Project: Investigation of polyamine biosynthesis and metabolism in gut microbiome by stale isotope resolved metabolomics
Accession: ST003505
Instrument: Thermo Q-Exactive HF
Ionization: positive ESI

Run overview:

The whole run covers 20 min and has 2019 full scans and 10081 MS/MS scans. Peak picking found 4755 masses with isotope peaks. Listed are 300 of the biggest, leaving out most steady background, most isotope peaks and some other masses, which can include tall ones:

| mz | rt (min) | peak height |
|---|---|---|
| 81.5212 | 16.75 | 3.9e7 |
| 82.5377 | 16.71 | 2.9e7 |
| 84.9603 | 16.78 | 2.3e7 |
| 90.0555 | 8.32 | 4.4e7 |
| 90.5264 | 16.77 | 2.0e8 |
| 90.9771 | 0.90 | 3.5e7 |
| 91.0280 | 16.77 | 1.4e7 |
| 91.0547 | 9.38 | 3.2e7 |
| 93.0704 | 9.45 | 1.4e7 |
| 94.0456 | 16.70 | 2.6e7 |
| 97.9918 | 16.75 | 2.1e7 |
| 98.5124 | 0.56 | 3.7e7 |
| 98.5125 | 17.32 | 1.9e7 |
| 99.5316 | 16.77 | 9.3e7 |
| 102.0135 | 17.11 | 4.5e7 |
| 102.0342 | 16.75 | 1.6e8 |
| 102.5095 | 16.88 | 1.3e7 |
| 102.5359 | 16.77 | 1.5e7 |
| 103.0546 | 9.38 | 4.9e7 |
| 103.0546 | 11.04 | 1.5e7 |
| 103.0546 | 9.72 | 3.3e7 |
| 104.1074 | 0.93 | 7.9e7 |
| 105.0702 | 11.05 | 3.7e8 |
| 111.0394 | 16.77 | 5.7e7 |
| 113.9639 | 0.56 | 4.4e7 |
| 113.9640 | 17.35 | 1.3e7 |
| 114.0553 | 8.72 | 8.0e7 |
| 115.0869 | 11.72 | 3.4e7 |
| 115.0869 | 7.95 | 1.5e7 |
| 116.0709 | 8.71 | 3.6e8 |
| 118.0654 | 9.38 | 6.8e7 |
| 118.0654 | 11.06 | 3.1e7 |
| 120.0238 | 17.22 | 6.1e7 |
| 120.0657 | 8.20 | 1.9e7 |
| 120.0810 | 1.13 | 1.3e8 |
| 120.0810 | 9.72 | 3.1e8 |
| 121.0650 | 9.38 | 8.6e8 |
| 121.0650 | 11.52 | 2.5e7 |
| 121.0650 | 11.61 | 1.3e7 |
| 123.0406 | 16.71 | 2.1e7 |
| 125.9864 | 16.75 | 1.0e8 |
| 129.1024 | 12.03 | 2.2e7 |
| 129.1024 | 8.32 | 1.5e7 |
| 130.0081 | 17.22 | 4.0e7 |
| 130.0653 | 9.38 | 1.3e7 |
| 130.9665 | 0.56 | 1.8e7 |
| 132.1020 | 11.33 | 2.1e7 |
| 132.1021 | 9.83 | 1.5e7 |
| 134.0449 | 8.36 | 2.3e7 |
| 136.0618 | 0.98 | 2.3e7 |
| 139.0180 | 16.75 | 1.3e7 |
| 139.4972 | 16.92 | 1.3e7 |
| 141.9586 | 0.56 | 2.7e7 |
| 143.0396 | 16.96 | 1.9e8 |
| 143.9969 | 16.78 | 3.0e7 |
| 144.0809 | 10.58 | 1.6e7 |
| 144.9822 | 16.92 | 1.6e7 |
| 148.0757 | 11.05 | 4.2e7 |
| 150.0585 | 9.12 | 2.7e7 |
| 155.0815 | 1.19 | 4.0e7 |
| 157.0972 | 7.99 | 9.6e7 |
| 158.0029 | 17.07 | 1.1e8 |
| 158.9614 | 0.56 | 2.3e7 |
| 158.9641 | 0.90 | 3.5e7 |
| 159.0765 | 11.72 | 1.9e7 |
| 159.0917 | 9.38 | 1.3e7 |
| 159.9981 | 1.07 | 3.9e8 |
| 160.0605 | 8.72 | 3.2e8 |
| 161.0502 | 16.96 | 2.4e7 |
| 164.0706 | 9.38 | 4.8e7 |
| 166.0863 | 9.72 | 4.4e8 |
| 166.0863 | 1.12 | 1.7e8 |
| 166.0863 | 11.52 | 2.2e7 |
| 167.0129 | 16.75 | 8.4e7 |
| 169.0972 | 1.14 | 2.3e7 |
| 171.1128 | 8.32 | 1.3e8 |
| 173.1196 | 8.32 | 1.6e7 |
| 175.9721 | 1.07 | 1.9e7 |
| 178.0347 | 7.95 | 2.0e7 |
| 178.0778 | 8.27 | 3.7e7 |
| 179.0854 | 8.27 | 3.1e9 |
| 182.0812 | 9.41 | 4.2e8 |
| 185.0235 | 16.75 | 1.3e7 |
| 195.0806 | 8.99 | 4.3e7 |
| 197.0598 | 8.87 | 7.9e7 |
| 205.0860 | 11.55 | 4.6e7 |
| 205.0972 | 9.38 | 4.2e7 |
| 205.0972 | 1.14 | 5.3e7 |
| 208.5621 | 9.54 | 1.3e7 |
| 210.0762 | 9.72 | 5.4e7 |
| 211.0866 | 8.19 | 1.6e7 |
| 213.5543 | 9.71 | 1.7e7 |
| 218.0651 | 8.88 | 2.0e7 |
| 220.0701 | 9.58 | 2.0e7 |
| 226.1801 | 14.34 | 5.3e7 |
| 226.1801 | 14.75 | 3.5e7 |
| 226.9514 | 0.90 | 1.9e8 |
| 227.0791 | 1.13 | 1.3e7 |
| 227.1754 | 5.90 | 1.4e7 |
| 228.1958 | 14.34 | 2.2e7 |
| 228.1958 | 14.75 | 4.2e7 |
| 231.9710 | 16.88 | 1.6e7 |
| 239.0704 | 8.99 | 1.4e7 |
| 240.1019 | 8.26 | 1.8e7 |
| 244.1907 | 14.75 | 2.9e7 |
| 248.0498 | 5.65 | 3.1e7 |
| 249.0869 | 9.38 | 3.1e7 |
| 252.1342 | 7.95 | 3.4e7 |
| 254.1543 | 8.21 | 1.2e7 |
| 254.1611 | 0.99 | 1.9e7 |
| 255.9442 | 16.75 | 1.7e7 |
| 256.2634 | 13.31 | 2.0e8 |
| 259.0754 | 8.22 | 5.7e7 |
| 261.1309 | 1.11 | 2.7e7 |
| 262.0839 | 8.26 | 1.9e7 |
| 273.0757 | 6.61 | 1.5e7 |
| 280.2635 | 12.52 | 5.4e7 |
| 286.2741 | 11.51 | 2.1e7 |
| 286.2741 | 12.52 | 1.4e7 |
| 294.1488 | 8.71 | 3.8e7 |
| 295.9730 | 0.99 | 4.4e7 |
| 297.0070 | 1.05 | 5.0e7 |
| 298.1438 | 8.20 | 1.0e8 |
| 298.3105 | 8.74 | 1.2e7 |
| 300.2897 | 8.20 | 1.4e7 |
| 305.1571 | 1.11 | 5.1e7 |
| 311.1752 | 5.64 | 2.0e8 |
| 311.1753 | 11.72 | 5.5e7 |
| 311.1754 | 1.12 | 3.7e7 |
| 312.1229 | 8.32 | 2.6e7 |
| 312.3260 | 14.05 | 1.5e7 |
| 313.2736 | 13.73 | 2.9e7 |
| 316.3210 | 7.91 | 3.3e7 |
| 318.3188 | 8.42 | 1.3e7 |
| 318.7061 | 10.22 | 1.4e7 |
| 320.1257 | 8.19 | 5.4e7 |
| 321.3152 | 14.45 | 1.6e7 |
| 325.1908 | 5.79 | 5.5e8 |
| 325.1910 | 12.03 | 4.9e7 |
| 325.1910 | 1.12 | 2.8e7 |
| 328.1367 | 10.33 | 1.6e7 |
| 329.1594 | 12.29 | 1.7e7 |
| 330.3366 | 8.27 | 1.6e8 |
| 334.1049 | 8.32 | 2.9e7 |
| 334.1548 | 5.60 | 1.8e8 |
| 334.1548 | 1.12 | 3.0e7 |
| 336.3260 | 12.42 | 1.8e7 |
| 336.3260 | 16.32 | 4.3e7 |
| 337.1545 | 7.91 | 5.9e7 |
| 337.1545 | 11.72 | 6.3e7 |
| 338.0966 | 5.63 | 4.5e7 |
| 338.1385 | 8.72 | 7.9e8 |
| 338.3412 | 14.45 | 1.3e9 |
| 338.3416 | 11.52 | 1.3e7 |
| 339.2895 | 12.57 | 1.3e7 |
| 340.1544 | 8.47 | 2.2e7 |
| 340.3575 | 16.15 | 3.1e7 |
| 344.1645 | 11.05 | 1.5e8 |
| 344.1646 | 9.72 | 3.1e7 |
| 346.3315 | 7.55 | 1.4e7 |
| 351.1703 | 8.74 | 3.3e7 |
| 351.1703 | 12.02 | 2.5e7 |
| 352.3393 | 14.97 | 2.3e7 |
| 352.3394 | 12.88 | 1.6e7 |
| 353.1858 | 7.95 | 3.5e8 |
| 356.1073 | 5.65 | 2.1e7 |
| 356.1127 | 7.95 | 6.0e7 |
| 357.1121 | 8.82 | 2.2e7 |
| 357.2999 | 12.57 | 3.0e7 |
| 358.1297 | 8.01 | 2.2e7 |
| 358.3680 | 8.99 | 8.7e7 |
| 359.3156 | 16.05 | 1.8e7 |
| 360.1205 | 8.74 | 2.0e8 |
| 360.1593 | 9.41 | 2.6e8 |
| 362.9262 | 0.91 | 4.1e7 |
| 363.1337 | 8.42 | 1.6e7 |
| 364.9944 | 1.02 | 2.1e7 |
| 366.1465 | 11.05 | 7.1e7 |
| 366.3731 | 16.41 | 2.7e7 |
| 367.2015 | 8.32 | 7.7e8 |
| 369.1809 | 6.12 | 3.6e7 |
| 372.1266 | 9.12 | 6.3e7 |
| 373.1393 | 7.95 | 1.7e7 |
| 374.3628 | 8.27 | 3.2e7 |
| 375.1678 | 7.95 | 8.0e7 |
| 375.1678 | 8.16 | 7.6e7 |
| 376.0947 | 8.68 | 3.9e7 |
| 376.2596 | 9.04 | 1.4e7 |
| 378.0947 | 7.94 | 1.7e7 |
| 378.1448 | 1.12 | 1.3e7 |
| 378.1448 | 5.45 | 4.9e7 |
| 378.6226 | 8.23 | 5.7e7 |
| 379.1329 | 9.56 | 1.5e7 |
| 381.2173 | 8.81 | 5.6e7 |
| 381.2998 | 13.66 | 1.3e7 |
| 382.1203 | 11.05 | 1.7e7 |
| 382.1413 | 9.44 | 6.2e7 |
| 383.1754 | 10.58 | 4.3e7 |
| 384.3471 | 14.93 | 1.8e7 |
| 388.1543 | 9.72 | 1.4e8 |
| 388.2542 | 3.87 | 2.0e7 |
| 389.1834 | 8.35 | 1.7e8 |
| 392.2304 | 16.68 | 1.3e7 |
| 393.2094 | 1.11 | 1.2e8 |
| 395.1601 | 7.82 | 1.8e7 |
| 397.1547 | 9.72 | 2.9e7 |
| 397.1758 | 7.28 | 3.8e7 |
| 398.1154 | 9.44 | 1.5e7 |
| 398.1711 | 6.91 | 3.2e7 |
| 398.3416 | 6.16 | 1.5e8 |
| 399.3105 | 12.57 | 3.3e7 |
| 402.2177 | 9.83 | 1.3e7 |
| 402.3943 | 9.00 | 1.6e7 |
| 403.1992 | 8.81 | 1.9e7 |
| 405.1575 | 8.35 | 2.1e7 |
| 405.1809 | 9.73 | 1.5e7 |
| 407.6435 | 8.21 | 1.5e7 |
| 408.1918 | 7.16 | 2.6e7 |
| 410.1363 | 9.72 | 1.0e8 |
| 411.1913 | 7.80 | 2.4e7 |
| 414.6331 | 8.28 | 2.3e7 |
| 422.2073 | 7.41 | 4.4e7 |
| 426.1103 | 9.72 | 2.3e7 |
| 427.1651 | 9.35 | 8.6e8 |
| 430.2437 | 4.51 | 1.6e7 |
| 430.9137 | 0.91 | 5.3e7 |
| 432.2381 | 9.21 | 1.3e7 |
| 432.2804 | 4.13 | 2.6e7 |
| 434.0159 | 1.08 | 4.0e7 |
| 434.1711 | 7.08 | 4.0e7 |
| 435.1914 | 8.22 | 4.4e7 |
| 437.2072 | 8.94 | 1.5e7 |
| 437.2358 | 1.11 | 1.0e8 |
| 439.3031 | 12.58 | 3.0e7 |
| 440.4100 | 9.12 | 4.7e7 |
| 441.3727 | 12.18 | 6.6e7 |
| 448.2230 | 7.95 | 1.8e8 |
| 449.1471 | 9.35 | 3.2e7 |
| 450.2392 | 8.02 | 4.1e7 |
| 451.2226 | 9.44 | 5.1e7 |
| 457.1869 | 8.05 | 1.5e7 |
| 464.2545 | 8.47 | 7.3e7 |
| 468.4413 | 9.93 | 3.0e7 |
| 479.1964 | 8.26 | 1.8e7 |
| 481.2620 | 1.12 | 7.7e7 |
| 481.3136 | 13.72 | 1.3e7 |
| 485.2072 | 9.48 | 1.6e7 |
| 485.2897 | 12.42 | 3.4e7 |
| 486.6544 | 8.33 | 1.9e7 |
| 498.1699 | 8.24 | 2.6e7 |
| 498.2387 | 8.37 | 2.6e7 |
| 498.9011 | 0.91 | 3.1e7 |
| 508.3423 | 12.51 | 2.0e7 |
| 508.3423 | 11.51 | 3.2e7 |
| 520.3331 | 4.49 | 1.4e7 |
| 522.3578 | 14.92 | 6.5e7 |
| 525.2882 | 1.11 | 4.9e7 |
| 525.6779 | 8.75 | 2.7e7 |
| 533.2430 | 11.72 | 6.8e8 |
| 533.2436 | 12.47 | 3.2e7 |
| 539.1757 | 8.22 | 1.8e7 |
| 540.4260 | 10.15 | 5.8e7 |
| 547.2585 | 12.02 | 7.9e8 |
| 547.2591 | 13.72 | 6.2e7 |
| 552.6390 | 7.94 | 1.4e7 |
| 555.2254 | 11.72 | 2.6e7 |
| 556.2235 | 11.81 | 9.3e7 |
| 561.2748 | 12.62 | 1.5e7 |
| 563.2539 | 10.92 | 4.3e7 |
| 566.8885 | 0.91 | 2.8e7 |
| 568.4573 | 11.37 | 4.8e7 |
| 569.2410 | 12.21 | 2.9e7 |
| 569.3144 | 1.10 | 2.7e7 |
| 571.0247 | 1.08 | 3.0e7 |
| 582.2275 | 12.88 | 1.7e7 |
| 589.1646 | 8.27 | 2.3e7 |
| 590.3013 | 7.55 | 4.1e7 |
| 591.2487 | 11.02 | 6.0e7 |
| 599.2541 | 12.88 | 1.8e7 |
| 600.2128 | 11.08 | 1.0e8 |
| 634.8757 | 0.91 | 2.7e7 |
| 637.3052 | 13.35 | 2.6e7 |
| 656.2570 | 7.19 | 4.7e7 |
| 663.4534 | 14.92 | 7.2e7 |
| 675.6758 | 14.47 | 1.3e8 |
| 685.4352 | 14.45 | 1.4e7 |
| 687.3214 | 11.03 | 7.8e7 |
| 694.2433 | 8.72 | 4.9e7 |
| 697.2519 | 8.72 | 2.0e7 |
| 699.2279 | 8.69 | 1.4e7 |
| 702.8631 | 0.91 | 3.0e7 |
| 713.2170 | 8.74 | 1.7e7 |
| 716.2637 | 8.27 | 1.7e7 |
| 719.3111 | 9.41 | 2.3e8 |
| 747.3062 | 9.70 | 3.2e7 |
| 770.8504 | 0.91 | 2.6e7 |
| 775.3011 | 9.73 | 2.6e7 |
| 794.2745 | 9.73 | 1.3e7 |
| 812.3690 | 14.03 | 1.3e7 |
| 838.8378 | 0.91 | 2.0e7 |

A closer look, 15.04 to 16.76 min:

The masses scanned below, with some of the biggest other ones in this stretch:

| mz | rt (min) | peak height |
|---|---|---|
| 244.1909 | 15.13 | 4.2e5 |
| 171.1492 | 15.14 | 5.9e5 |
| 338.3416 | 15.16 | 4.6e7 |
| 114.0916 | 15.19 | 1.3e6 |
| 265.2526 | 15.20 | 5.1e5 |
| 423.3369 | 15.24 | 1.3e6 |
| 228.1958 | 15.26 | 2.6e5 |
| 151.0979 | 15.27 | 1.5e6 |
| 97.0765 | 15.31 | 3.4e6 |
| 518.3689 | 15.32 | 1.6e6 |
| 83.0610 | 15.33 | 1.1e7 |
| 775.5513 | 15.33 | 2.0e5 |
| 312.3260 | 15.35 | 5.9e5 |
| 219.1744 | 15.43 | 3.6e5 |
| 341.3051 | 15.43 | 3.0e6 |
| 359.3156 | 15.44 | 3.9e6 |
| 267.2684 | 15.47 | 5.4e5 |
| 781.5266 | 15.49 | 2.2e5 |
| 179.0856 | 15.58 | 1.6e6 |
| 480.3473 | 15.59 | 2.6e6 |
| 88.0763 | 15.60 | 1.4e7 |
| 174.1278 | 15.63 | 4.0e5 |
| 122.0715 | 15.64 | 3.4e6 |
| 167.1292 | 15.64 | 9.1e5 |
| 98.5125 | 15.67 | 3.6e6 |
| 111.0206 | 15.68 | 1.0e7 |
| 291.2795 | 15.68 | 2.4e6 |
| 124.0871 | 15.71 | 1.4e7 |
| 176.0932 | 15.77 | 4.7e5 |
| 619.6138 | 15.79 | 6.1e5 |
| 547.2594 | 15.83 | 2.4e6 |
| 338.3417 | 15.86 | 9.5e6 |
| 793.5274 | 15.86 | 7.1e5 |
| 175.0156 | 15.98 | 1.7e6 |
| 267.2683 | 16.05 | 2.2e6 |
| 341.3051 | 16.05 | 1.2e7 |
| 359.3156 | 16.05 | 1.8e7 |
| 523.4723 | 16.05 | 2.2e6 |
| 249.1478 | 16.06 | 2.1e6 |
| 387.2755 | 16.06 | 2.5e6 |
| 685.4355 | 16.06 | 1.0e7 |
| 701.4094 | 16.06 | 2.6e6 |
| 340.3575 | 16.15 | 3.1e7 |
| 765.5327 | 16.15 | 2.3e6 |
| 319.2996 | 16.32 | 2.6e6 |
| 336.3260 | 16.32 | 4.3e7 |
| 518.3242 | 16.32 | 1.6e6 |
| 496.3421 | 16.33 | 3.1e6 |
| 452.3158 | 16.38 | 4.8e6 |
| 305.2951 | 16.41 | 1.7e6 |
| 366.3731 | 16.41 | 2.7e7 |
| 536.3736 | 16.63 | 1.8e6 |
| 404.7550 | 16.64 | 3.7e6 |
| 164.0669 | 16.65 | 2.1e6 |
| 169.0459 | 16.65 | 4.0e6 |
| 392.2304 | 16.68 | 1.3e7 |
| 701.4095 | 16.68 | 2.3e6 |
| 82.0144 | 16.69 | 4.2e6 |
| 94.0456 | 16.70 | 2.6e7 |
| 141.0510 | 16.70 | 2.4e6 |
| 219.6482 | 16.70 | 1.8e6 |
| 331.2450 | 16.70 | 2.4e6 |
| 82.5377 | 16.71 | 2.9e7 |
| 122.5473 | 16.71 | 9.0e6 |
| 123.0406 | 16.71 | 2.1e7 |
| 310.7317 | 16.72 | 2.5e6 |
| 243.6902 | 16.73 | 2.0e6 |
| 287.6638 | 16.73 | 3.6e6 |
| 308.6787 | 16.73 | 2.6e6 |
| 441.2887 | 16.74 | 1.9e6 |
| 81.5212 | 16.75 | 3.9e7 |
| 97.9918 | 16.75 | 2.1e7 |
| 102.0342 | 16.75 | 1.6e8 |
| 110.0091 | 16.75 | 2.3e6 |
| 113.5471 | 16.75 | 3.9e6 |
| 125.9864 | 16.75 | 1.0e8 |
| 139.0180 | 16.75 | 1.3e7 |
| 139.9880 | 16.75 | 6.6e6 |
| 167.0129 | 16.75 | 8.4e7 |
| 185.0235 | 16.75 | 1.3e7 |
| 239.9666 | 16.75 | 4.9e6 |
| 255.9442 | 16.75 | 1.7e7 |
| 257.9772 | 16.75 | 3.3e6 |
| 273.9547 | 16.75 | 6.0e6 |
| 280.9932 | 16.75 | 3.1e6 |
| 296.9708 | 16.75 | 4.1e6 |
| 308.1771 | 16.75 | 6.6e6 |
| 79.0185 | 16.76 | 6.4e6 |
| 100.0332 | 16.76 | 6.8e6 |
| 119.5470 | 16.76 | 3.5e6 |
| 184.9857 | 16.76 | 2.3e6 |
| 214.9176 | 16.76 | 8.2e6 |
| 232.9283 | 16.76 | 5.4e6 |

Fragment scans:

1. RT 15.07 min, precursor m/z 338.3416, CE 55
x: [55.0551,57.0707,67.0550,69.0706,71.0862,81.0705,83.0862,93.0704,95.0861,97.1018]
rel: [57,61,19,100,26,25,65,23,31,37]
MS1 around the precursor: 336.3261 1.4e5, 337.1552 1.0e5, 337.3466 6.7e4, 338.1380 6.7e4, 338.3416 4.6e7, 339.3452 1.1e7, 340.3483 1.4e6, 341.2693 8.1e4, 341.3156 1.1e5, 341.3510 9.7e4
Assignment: Tentatively the lipid FA 22:1 amide (C22H43NO, [M+H]+). (p = 0.56).
Assigned peaks: 55.0551 C4H7+; 57.0707 C4H9+; 67.0550 C5H7+; 69.0706 C5H9+; 71.0862 C5H11+; 81.0705 C6H9+; 83.0862 C6H11+; 93.0704 C7H9+; 95.0861 C7H11+; 97.1018 C7H13+

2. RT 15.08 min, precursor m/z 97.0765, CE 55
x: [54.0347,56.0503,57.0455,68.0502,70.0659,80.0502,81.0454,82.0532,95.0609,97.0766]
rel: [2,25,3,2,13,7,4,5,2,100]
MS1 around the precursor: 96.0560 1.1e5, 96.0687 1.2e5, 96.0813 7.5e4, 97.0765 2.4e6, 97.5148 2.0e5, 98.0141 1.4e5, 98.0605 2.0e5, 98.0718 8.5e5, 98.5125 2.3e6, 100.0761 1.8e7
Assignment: Composition C5H9N2+; not identified further. (p = 1.00).
Assigned peaks: 54.0347 C3H4N+ (C2H5N lost); 56.0503 C3H6N+ (C2H3N lost); 57.0455 C2H5N2+ (C3H4 lost); 68.0502 C4H6N+ (CH3N lost); 70.0659 C4H8N+ (HCN lost); 80.0502 C5H6N+ (NH3 lost); 81.0454 C4H5N2+ (CH4 lost); 97.0766 C5H9N2+ precursor

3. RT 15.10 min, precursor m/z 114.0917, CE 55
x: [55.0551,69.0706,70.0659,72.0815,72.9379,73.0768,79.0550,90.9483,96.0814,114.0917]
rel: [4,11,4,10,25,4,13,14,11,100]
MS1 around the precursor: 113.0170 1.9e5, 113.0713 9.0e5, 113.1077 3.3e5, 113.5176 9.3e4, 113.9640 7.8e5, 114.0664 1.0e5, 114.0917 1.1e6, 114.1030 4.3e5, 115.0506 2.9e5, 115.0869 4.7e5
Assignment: Composition C6H12NO+; not identified further. (p = 1.00) The spectrum may be mixed.
Assigned peaks: 55.0551 C4H7+ (C2H5NO lost); 69.0706 C5H9+ (CH3NO lost); 70.0659 C4H8N+ (C2H4O lost); 72.0815 C4H10N+ (C2H2O lost); 79.0550 C6H7+ (H2O + NH3 lost); 96.0814 C6H10N+ (H2O lost); 114.0917 C6H12NO+ precursor

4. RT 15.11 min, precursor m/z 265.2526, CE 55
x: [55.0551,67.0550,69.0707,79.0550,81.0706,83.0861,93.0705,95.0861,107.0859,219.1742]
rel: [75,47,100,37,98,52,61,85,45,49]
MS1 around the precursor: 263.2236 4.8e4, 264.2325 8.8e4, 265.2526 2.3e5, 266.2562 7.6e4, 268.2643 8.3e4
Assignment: Composition C18H33O+; not identified further. (p = 1.00).
Assigned peaks: 55.0551 C4H7+; 67.0550 C5H7+; 69.0707 C5H9+; 79.0550 C6H7+; 81.0706 C6H9+; 83.0861 C6H11+; 93.0705 C7H9+; 95.0861 C7H11+; 107.0859 C8H11+

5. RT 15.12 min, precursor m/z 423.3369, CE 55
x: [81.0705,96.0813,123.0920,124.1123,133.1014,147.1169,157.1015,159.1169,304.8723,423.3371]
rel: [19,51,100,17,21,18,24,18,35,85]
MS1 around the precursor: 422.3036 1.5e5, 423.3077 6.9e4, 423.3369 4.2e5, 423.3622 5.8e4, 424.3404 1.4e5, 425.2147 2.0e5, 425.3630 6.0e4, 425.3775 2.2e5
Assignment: Low-mass fragments fit 157.1015 C12H13+, 147.1169 C11H15+, 133.1014 C10H13+, 124.1123 C8H14N+, 123.0920 C7H11N2+, 96.0813 C6H10N+, 81.0705 C6H9+. No confident formula. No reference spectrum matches.

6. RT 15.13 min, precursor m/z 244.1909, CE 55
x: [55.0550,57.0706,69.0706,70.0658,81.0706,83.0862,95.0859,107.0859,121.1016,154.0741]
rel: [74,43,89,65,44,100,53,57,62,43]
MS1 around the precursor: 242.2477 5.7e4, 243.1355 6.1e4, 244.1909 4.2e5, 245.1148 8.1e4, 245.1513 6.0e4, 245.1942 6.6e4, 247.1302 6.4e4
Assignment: Composition C13H26NO3+; not identified further. (p = 0.96).
Assigned peaks: 55.0550 C4H7+; 57.0706 C4H9+; 69.0706 C5H9+; 70.0658 C4H8N+; 81.0706 C6H9+; 83.0862 C6H11+; 95.0859 C7H11+; 107.0859 C8H11+; 121.1016 C9H13+

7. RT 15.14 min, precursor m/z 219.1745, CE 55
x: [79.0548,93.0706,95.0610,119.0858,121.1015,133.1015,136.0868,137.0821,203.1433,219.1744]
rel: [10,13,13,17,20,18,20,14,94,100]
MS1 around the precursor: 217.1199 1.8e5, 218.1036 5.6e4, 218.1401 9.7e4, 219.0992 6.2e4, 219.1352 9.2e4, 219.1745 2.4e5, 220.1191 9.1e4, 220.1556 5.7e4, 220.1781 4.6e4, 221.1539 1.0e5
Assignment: Composition C15H23O+; not identified further. (p = 0.99).
Assigned peaks: 79.0548 C6H7+; 93.0706 C7H9+; 119.0858 C9H11+; 121.1015 C9H13+ (C6H10O lost); 133.1015 C10H13+ (C5H10O lost); 203.1433 C14H19O+ (CH4 lost); 219.1744 C15H23O+ precursor

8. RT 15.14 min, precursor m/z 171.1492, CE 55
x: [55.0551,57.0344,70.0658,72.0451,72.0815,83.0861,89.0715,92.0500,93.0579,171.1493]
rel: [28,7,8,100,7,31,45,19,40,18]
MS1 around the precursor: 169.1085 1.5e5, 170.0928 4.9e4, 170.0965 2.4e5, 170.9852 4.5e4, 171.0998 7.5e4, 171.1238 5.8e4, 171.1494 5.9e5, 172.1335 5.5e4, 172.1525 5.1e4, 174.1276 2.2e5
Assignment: Likely formula C9H18N2O ([M+H]+, ion C9H19N2O+). (p = 0.88).
Structure candidates for C9H18N2O [M+H]+, most likely first: 3-Cyclohexyl-1,1-dimethylurea, CN(C)C(=O)NC1CCCCC1 0.18; not listed 0.82
Assigned peaks: 55.0551 C4H7+; 57.0344 C3H5O+; 70.0658 C4H8N+; 72.0451 C3H6NO+ (C6H13N lost); 72.0815 C4H10N+ (C5H9NO lost); 83.0861 C6H11+ (C3H8N2O lost); 89.0715 C3H9N2O+ (C6H10 lost); 92.0500 C6H6N+; 93.0579 C6H7N+•; 171.1493 C9H19N2O+ precursor

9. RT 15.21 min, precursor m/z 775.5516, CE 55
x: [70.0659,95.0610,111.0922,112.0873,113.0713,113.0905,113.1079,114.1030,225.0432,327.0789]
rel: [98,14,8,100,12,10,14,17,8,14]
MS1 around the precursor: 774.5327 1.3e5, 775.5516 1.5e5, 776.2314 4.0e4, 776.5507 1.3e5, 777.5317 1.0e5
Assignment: Low-mass fragments fit 114.1030 C5H12N3+, 113.1079 C6H13N2+, 113.0713 C5H9N2O+, 112.0873 C5H10N3+, 111.0922 C6H11N2+, 95.0610 C5H7N2+, 70.0659 C4H8N+. Possible markers: 70.0659 (proline immonium). No confident formula. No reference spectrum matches.

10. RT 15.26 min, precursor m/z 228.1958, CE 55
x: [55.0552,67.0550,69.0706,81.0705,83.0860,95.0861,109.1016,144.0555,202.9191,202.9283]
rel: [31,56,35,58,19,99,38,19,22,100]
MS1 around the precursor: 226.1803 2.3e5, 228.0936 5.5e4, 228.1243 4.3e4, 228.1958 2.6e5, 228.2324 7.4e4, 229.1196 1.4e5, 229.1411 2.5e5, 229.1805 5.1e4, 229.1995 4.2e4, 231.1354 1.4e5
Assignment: Composition C13H26NO2+; not identified further. (p = 0.94).
Assigned peaks: 55.0552 C4H7+; 67.0550 C5H7+; 69.0706 C5H9+; 81.0705 C6H9+; 83.0860 C6H11+; 95.0861 C7H11+; 109.1016 C8H13+

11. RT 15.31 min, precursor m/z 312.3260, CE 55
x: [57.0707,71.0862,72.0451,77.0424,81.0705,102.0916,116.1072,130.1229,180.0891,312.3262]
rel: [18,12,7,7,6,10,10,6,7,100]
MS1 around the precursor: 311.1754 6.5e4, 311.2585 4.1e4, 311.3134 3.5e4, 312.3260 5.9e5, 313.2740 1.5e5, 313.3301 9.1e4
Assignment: Composition C20H42NO+; not identified further. (p = 0.96).
Structure candidates for C20H41NO [M+H]+, most likely first: N,N-dimethyloctadecanamide, CCCCCCCCCCCCCCCCCC(=O)N(C)C 0.12; Icosanamide, CCCCCCCCCCCCCCCCCCCC(N)=O 0.10; not listed 0.78
Assigned peaks: 57.0707 C4H9+; 71.0862 C5H11+; 72.0451 C3H6NO+; 81.0705 C6H9+; 102.0916 C5H12NO+; 116.1072 C6H14NO+; 130.1229 C7H16NO+; 312.3262 C20H42NO+ precursor

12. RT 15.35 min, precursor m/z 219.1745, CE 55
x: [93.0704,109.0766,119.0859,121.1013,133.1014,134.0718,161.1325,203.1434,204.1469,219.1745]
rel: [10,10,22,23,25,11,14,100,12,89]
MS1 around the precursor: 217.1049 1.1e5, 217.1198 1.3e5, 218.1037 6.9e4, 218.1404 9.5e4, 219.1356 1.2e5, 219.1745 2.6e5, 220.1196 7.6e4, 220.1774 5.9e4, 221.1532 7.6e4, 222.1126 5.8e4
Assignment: Composition C15H23O+; not identified further. Possibly formed in the source. (p = 1.00).
Assigned peaks: 93.0704 C7H9+; 119.0859 C9H11+; 121.1013 C9H13+ (C6H10O lost); 133.1014 C10H13+ (C5H10O lost); 161.1325 C12H17+ (C3H6O lost); 203.1434 C14H19O+ (CH4 lost); 219.1745 C15H23O+ precursor

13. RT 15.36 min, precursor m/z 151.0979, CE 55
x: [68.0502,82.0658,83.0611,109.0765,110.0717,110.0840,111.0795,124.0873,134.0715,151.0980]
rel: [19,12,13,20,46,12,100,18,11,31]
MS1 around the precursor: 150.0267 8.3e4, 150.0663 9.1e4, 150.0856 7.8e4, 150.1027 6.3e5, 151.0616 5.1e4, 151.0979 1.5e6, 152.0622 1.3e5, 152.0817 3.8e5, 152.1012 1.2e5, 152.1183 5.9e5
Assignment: Composition C7H11N4+; not identified further. (p = 0.99).
Assigned peaks: 68.0502 C4H6N+ (C3H5N3 lost); 82.0658 C5H8N+ (C2H3N3 lost); 83.0611 C4H7N2+ (C3H4N2 lost); 109.0765 C6H9N2+ (CH2N2 lost); 110.0717 C5H8N3+ (C2H3N lost); 124.0873 C6H10N3+ (HCN lost); 134.0715 C7H8N3+ (NH3 lost); 151.0980 C7H11N4+ precursor

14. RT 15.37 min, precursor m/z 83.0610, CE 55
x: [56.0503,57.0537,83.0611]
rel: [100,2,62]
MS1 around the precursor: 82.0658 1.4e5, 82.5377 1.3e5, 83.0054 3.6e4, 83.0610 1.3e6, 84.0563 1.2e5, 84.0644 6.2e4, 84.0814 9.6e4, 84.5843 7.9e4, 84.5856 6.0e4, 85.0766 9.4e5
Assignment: Likely formula C4H6N2 ([M+H]+, ion C4H7N2+). (p = 0.83).
Structure candidates for C4H6N2 [M+H]+, most likely first: Fomepizole, Cc1cn[nH]c1 0.29; 4-methylimidazole, Cc1cnc[nH]1 0.08; 1-Methylimidazole, Cn1ccnc1 0.08; 2-Methylimidazole, Cc1ncc[nH]1 0.04; not listed 0.51
Assigned peaks: 56.0503 C3H6N+ (HCN lost); 83.0611 C4H7N2+ precursor

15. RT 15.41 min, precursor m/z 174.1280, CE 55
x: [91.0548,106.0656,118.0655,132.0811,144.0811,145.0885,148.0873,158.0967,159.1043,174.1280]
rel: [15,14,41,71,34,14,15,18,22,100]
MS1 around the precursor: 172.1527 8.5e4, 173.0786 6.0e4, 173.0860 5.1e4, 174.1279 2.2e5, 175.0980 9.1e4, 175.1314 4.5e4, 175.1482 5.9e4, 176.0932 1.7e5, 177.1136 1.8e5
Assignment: Composition C12H16N+; not identified further. (p = 1.00).
Structure candidates for C12H15N [M+H]+, most likely first: 2,2,4-Trimethyl-1,2-dihydroquinoline, CC1=CC(C)(C)Nc2ccccc21 0.35; 2,7b-dimethyl-1,1a,2,3-tetrahydrocyclopropa[c]quinoline, CC1Nc2ccccc2C2(C)CC12 0.06; CC1Cc2cccc3c2N1C(C)C3 0.03; not listed 0.56
Assigned peaks: 91.0548 C7H7+ (C5H9N lost); 106.0656 C7H8N+ (C5H8 lost); 118.0655 C8H8N+ (C4H8 lost); 132.0811 C9H10N+ (C3H6 lost); 144.0811 C10H10N+ (C2H6 lost); 145.0885 C10H11N+•; 158.0967 C11H12N+ (CH4 lost); 159.1043 C11H13N+•; 174.1280 C12H16N+ precursor

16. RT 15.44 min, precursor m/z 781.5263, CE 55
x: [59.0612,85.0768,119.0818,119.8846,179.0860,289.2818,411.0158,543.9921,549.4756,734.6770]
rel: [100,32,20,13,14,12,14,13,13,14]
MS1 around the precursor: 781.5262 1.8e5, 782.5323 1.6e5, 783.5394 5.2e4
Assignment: Low-mass fragments fit 119.0818 C4H11N2O2+, 85.0768 C4H9N2+. No confident formula. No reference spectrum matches.

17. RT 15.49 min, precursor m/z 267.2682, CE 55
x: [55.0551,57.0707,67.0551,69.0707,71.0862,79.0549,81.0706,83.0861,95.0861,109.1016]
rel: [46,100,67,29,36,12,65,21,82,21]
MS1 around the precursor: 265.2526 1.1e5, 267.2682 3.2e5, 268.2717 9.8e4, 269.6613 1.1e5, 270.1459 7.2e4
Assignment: Composition C18H35O+; not identified further. (p = 1.00).
Assigned peaks: 55.0551 C4H7+; 57.0707 C4H9+; 67.0551 C5H7+; 69.0707 C5H9+; 71.0862 C5H11+; 79.0549 C6H7+; 81.0706 C6H9+; 83.0861 C6H11+; 95.0861 C7H11+; 109.1016 C8H13+

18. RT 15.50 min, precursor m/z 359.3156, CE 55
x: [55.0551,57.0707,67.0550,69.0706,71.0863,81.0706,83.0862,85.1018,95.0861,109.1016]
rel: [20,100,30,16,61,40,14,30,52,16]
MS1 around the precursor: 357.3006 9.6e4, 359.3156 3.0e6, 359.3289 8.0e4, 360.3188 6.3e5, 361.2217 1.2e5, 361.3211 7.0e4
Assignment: MG 18:0, C21H42O4, [M+H]+ (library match).
Assigned peaks: 55.0551 C4H7+; 57.0707 C4H9+; 67.0550 C5H7+; 69.0706 C5H9+; 71.0863 C5H11+; 81.0706 C6H9+; 83.0862 C6H11+; 85.1018 C6H13+; 95.0861 C7H11+; 109.1016 C8H13+

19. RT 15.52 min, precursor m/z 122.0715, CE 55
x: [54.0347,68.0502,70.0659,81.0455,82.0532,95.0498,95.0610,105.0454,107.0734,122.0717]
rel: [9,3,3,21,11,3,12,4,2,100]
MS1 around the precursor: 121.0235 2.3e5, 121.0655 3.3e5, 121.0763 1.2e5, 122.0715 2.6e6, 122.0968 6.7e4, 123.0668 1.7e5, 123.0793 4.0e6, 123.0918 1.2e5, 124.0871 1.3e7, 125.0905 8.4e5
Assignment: Composition C6H8N3+; not identified further. (p = 1.00).
Assigned peaks: 54.0347 C3H4N+ (C3H4N2 lost); 68.0502 C4H6N+ (C2H2N2 lost); 81.0455 C4H5N2+ (C2H3N lost); 95.0610 C5H7N2+ (HCN lost); 105.0454 C6H5N2+ (NH3 lost); 122.0717 C6H8N3+ precursor

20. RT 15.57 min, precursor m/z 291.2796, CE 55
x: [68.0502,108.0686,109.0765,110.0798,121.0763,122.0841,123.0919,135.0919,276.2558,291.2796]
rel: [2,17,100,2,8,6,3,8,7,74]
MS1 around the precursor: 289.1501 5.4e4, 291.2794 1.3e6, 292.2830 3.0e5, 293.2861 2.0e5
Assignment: Composition C19H35N2+; not identified further. (p = 0.99).
Assigned peaks: 108.0686 C6H8N2+•; 109.0765 C6H9N2+; 121.0763 C7H9N2+; 135.0919 C8H11N2+; 291.2796 C19H35N2+ precursor

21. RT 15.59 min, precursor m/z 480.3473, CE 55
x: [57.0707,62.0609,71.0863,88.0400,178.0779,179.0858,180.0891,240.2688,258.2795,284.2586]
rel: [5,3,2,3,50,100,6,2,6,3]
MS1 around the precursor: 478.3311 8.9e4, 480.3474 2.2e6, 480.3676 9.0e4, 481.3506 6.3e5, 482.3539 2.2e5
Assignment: Tentative composition C31H46NO3+. (p = 0.85).
Assigned peaks: 57.0707 C4H9+; 178.0779 C14H10+•; 179.0858 C14H11+; 258.2795 C16H36NO+

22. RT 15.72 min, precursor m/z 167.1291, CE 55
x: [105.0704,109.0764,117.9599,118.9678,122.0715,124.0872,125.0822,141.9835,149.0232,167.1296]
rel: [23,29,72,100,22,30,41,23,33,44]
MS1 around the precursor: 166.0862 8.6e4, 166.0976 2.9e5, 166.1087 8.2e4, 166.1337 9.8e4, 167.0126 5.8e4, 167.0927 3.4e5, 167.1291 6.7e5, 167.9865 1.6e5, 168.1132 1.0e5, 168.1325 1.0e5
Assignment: Tentative composition C8H15N4+.

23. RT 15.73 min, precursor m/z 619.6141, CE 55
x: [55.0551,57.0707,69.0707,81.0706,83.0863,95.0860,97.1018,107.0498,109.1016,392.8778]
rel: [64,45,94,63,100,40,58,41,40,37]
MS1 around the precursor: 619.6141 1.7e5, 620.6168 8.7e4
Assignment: Tentative composition C40H79N2O2+. (p = 0.51).
Assigned peaks: 55.0551 C4H7+; 57.0707 C4H9+; 69.0707 C5H9+; 81.0706 C6H9+; 83.0863 C6H11+; 95.0860 C7H11+; 97.1018 C7H13+; 107.0498 C7H7O+; 109.1016 C8H13+

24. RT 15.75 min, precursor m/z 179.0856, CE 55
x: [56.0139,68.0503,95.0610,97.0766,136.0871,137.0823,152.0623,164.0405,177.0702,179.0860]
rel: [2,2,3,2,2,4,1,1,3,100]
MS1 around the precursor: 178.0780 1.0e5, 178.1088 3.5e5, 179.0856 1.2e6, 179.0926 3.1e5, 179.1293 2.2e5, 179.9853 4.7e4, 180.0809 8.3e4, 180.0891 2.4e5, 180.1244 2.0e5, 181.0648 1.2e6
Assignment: Composition C14H11+; not identified further. This scan alone may not settle the call.

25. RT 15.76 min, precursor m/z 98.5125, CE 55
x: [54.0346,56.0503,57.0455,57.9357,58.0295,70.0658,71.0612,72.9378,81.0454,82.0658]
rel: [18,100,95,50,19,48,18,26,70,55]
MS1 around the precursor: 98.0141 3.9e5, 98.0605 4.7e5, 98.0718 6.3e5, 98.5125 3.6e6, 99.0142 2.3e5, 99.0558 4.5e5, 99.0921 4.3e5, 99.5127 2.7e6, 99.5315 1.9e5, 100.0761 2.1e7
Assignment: No confident formula. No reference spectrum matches.

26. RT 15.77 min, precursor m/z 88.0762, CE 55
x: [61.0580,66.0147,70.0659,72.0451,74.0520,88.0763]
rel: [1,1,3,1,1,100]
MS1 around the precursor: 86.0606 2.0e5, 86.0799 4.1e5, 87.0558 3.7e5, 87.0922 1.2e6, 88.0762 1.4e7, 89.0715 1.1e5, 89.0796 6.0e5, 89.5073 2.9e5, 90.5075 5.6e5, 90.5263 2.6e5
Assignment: Mass differences fit H2O to 70.0659. Low-mass fragments fit 72.0451 C3H6NO+. No confident formula. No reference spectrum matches.

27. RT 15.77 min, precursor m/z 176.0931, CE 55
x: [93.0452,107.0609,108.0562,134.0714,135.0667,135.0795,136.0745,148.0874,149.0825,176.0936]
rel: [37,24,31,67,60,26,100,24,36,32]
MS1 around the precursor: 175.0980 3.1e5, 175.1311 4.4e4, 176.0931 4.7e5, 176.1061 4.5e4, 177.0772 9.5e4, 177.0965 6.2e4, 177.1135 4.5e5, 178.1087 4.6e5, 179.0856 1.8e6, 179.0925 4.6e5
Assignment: Composition C8H10N5+; not identified further. (p = 0.99).
Assigned peaks: 93.0452 C5H5N2+ (C3H5N3 lost); 107.0609 C6H7N2+ (C2H3N3 lost); 108.0562 C5H6N3+ (C3H4N2 lost); 134.0714 C7H8N3+ (CH2N2 lost); 135.0667 C6H7N4+ (C2H3N lost); 135.0795 C7H9N3+•; 136.0745 C6H8N4+•; 149.0825 C7H9N4+ (HCN lost); 176.0936 C8H10N5+ precursor

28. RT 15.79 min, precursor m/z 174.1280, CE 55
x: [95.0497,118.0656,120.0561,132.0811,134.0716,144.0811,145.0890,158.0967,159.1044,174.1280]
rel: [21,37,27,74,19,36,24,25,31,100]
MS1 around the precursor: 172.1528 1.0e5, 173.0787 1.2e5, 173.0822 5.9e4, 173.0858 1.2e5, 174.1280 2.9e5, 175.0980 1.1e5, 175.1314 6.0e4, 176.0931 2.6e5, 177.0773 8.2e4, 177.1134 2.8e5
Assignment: Likely formula C12H15N ([M+H]+, ion C12H16N+). (p = 0.73).
Structure candidates for C12H15N [M+H]+, most likely first: 2,2,4-Trimethyl-1,2-dihydroquinoline, CC1=CC(C)(C)Nc2ccccc21 0.35; not listed 0.65
Assigned peaks: 118.0656 C8H8N+ (C4H8 lost); 132.0811 C9H10N+ (C3H6 lost); 144.0811 C10H10N+ (C2H6 lost); 145.0890 C10H11N+•; 158.0967 C11H12N+ (CH4 lost); 159.1044 C11H13N+•; 174.1280 C12H16N+ precursor

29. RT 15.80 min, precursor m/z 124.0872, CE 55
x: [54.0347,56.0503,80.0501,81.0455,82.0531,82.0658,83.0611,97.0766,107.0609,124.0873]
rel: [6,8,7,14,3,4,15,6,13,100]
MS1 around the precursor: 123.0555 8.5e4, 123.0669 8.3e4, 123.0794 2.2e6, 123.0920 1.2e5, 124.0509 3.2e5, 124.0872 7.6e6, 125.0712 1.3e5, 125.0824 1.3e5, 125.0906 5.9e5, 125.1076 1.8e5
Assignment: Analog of 5-methylcytosine (Cc1cnc(=O)[nH]c1N); mass difference -1.9793, +CH2 -O. Formula C6H9N3, [M+H]+. The scaffold is a hypothesis.
Assigned peaks: 54.0347 C3H4N+ (C3H6N2 lost); 56.0503 C3H6N+ (C3H4N2 lost); 80.0501 C5H6N+ (CH4N2 lost); 81.0455 C4H5N2+ (C2H5N lost); 83.0611 C4H7N2+ (C2H3N lost); 107.0609 C6H7N2+ (NH3 lost); 124.0873 C6H10N3+ precursor

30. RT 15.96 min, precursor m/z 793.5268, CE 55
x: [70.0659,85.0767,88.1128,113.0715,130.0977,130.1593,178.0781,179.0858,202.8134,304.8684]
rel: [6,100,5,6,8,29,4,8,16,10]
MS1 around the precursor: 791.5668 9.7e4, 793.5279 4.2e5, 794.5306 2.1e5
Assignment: Low-mass fragments fit 130.1593 C8H20N+, 130.0977 C5H12N3O+, 113.0715 C5H9N2O+, 85.0767 C4H9N2+. No confident formula. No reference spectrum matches.

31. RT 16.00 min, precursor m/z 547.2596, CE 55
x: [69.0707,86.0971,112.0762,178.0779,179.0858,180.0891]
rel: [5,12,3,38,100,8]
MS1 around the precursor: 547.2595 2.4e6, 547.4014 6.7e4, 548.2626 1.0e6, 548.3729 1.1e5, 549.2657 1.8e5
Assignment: Tentative composition C35H35N2O4+. (p = 0.87).
Assigned peaks: 69.0707 C5H9+; 86.0971 C5H12N+; 178.0779 C14H10+•; 179.0858 C14H11+

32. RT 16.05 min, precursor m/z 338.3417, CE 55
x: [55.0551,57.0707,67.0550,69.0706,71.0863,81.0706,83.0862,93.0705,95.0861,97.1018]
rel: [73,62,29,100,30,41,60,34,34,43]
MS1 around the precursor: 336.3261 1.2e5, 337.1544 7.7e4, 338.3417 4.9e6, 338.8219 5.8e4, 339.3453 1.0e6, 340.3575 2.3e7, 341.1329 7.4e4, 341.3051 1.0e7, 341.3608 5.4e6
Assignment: Tentatively the lipid FA 22:1 amide (C22H43NO, [M+H]+). (p = 0.56).
Assigned peaks: 55.0551 C4H7+; 57.0707 C4H9+; 67.0550 C5H7+; 69.0706 C5H9+; 71.0863 C5H11+; 81.0706 C6H9+; 83.0862 C6H11+; 93.0705 C7H9+; 95.0861 C7H11+; 97.1018 C7H13+

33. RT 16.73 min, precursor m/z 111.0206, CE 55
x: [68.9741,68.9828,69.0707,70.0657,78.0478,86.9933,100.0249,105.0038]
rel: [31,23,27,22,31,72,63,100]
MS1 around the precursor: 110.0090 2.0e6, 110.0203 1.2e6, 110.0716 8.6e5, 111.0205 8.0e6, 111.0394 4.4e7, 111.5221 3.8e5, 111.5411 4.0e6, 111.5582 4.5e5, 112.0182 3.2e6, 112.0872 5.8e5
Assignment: Likely inorganic or metal-containing ion. This scan alone may not settle the call. (p = 0.78) The spectrum may be mixed.

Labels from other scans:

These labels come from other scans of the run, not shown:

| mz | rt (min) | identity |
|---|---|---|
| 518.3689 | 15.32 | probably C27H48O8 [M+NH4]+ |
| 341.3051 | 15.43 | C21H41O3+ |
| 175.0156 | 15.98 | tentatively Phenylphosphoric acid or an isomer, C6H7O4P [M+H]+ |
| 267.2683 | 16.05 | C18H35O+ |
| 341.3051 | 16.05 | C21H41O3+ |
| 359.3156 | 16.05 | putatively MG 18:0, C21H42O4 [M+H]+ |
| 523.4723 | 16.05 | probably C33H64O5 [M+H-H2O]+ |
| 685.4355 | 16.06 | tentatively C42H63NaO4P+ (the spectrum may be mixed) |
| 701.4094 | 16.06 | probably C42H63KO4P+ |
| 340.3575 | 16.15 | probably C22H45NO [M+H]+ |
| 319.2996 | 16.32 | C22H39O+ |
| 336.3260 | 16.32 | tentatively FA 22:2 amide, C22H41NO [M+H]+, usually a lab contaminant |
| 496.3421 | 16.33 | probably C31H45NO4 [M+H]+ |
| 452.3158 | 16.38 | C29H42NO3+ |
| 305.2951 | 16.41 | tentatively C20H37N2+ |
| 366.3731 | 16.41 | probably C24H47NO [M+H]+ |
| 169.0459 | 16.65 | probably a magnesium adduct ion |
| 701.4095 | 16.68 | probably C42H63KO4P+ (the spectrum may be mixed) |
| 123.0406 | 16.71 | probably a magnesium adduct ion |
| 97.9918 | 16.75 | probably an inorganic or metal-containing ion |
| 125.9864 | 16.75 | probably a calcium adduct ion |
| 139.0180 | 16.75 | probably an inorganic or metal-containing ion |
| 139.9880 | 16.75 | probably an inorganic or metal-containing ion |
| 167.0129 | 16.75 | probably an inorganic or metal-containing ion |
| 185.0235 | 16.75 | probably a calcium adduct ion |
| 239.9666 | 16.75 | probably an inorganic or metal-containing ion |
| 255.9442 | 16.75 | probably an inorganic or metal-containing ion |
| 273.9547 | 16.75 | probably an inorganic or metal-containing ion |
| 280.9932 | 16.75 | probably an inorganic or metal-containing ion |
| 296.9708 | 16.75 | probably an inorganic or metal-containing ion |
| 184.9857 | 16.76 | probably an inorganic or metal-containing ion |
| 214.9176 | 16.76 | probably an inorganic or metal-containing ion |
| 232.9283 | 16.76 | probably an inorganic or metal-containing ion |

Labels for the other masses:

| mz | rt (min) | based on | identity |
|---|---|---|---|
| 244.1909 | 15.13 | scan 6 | C13H26NO3+ |
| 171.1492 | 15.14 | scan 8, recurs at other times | probably C9H18N2O [M+H]+ (perhaps background, or a peak's tail) |
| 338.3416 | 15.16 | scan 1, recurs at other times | tentatively FA 22:1 amide, C22H43NO [M+H]+, usually a lab contaminant (perhaps background, or a peak's tail) |
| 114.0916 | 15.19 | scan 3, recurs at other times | C6H12NO+ (the spectrum may be mixed) (perhaps background, or a peak's tail) |
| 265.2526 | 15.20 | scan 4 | C18H33O+ |
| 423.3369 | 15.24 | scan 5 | no label |
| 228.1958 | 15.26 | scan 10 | C13H26NO2+ |
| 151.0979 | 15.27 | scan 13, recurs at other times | C7H11N4+ (perhaps background, or a peak's tail) |
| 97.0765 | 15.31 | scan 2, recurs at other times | C5H9N2+ (perhaps background, or a peak's tail) |
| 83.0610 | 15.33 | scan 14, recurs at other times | probably C4H6N2 [M+H]+ (perhaps background, or a peak's tail) |
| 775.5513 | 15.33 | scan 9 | no label |
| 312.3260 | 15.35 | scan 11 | C20H42NO+ |
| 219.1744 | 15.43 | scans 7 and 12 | C15H23O+ |
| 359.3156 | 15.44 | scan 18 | putatively MG 18:0, C21H42O4 [M+H]+ |
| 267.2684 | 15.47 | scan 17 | C18H35O+ |
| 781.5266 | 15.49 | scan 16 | no label |
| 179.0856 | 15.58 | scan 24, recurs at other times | probably C14H11+ (perhaps background, or a peak's tail) |
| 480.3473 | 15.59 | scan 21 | tentatively C31H46NO3+ |
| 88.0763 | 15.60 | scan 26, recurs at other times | no label (perhaps background, or a peak's tail) |
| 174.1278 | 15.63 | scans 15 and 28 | probably C12H15N [M+H]+ |
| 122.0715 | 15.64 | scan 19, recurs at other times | C6H8N3+ (perhaps background, or a peak's tail) |
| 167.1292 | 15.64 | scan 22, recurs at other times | tentatively C8H15N4+ (perhaps background, or a peak's tail) |
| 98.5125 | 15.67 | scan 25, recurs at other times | no label (perhaps background, or a peak's tail) |
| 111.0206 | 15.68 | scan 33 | probably an inorganic or metal-containing ion |
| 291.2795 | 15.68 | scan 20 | C19H35N2+ |
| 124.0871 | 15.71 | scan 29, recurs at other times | probably C6H9N3 [M+H]+ (perhaps background, or a peak's tail) |
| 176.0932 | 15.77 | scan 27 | C8H10N5+ |
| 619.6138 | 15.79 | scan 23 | tentatively C40H79N2O2+ |
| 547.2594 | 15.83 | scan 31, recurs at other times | tentatively C35H35N2O4+ (perhaps background, or a peak's tail) |
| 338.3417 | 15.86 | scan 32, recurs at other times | tentatively FA 22:1 amide, C22H43NO [M+H]+, usually a lab contaminant (perhaps background, or a peak's tail) |
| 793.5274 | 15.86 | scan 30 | no label |
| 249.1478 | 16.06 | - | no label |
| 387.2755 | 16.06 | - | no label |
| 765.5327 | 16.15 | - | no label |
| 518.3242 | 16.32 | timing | probably [M+Na]+ of the molecule that gives 496.3421 (C31H45NO4) |
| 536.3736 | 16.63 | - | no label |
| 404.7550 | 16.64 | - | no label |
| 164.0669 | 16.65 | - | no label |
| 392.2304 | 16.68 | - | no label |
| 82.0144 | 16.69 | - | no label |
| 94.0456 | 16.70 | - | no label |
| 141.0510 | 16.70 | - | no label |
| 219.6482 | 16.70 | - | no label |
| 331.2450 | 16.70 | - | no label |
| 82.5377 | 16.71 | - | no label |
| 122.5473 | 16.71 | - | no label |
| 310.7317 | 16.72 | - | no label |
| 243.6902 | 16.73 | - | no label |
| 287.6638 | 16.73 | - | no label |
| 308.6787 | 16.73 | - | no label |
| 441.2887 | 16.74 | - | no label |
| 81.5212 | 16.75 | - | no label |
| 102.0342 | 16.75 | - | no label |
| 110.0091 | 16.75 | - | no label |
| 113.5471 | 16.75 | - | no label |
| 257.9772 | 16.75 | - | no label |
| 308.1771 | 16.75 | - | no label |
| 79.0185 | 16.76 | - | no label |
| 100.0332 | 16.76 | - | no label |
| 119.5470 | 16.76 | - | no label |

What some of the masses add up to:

- At 16.33 min, 2 masses probably come from one molecule, C31H45NO4: 496.3421 [M+H]+ and 518.3242 [M+Na]+.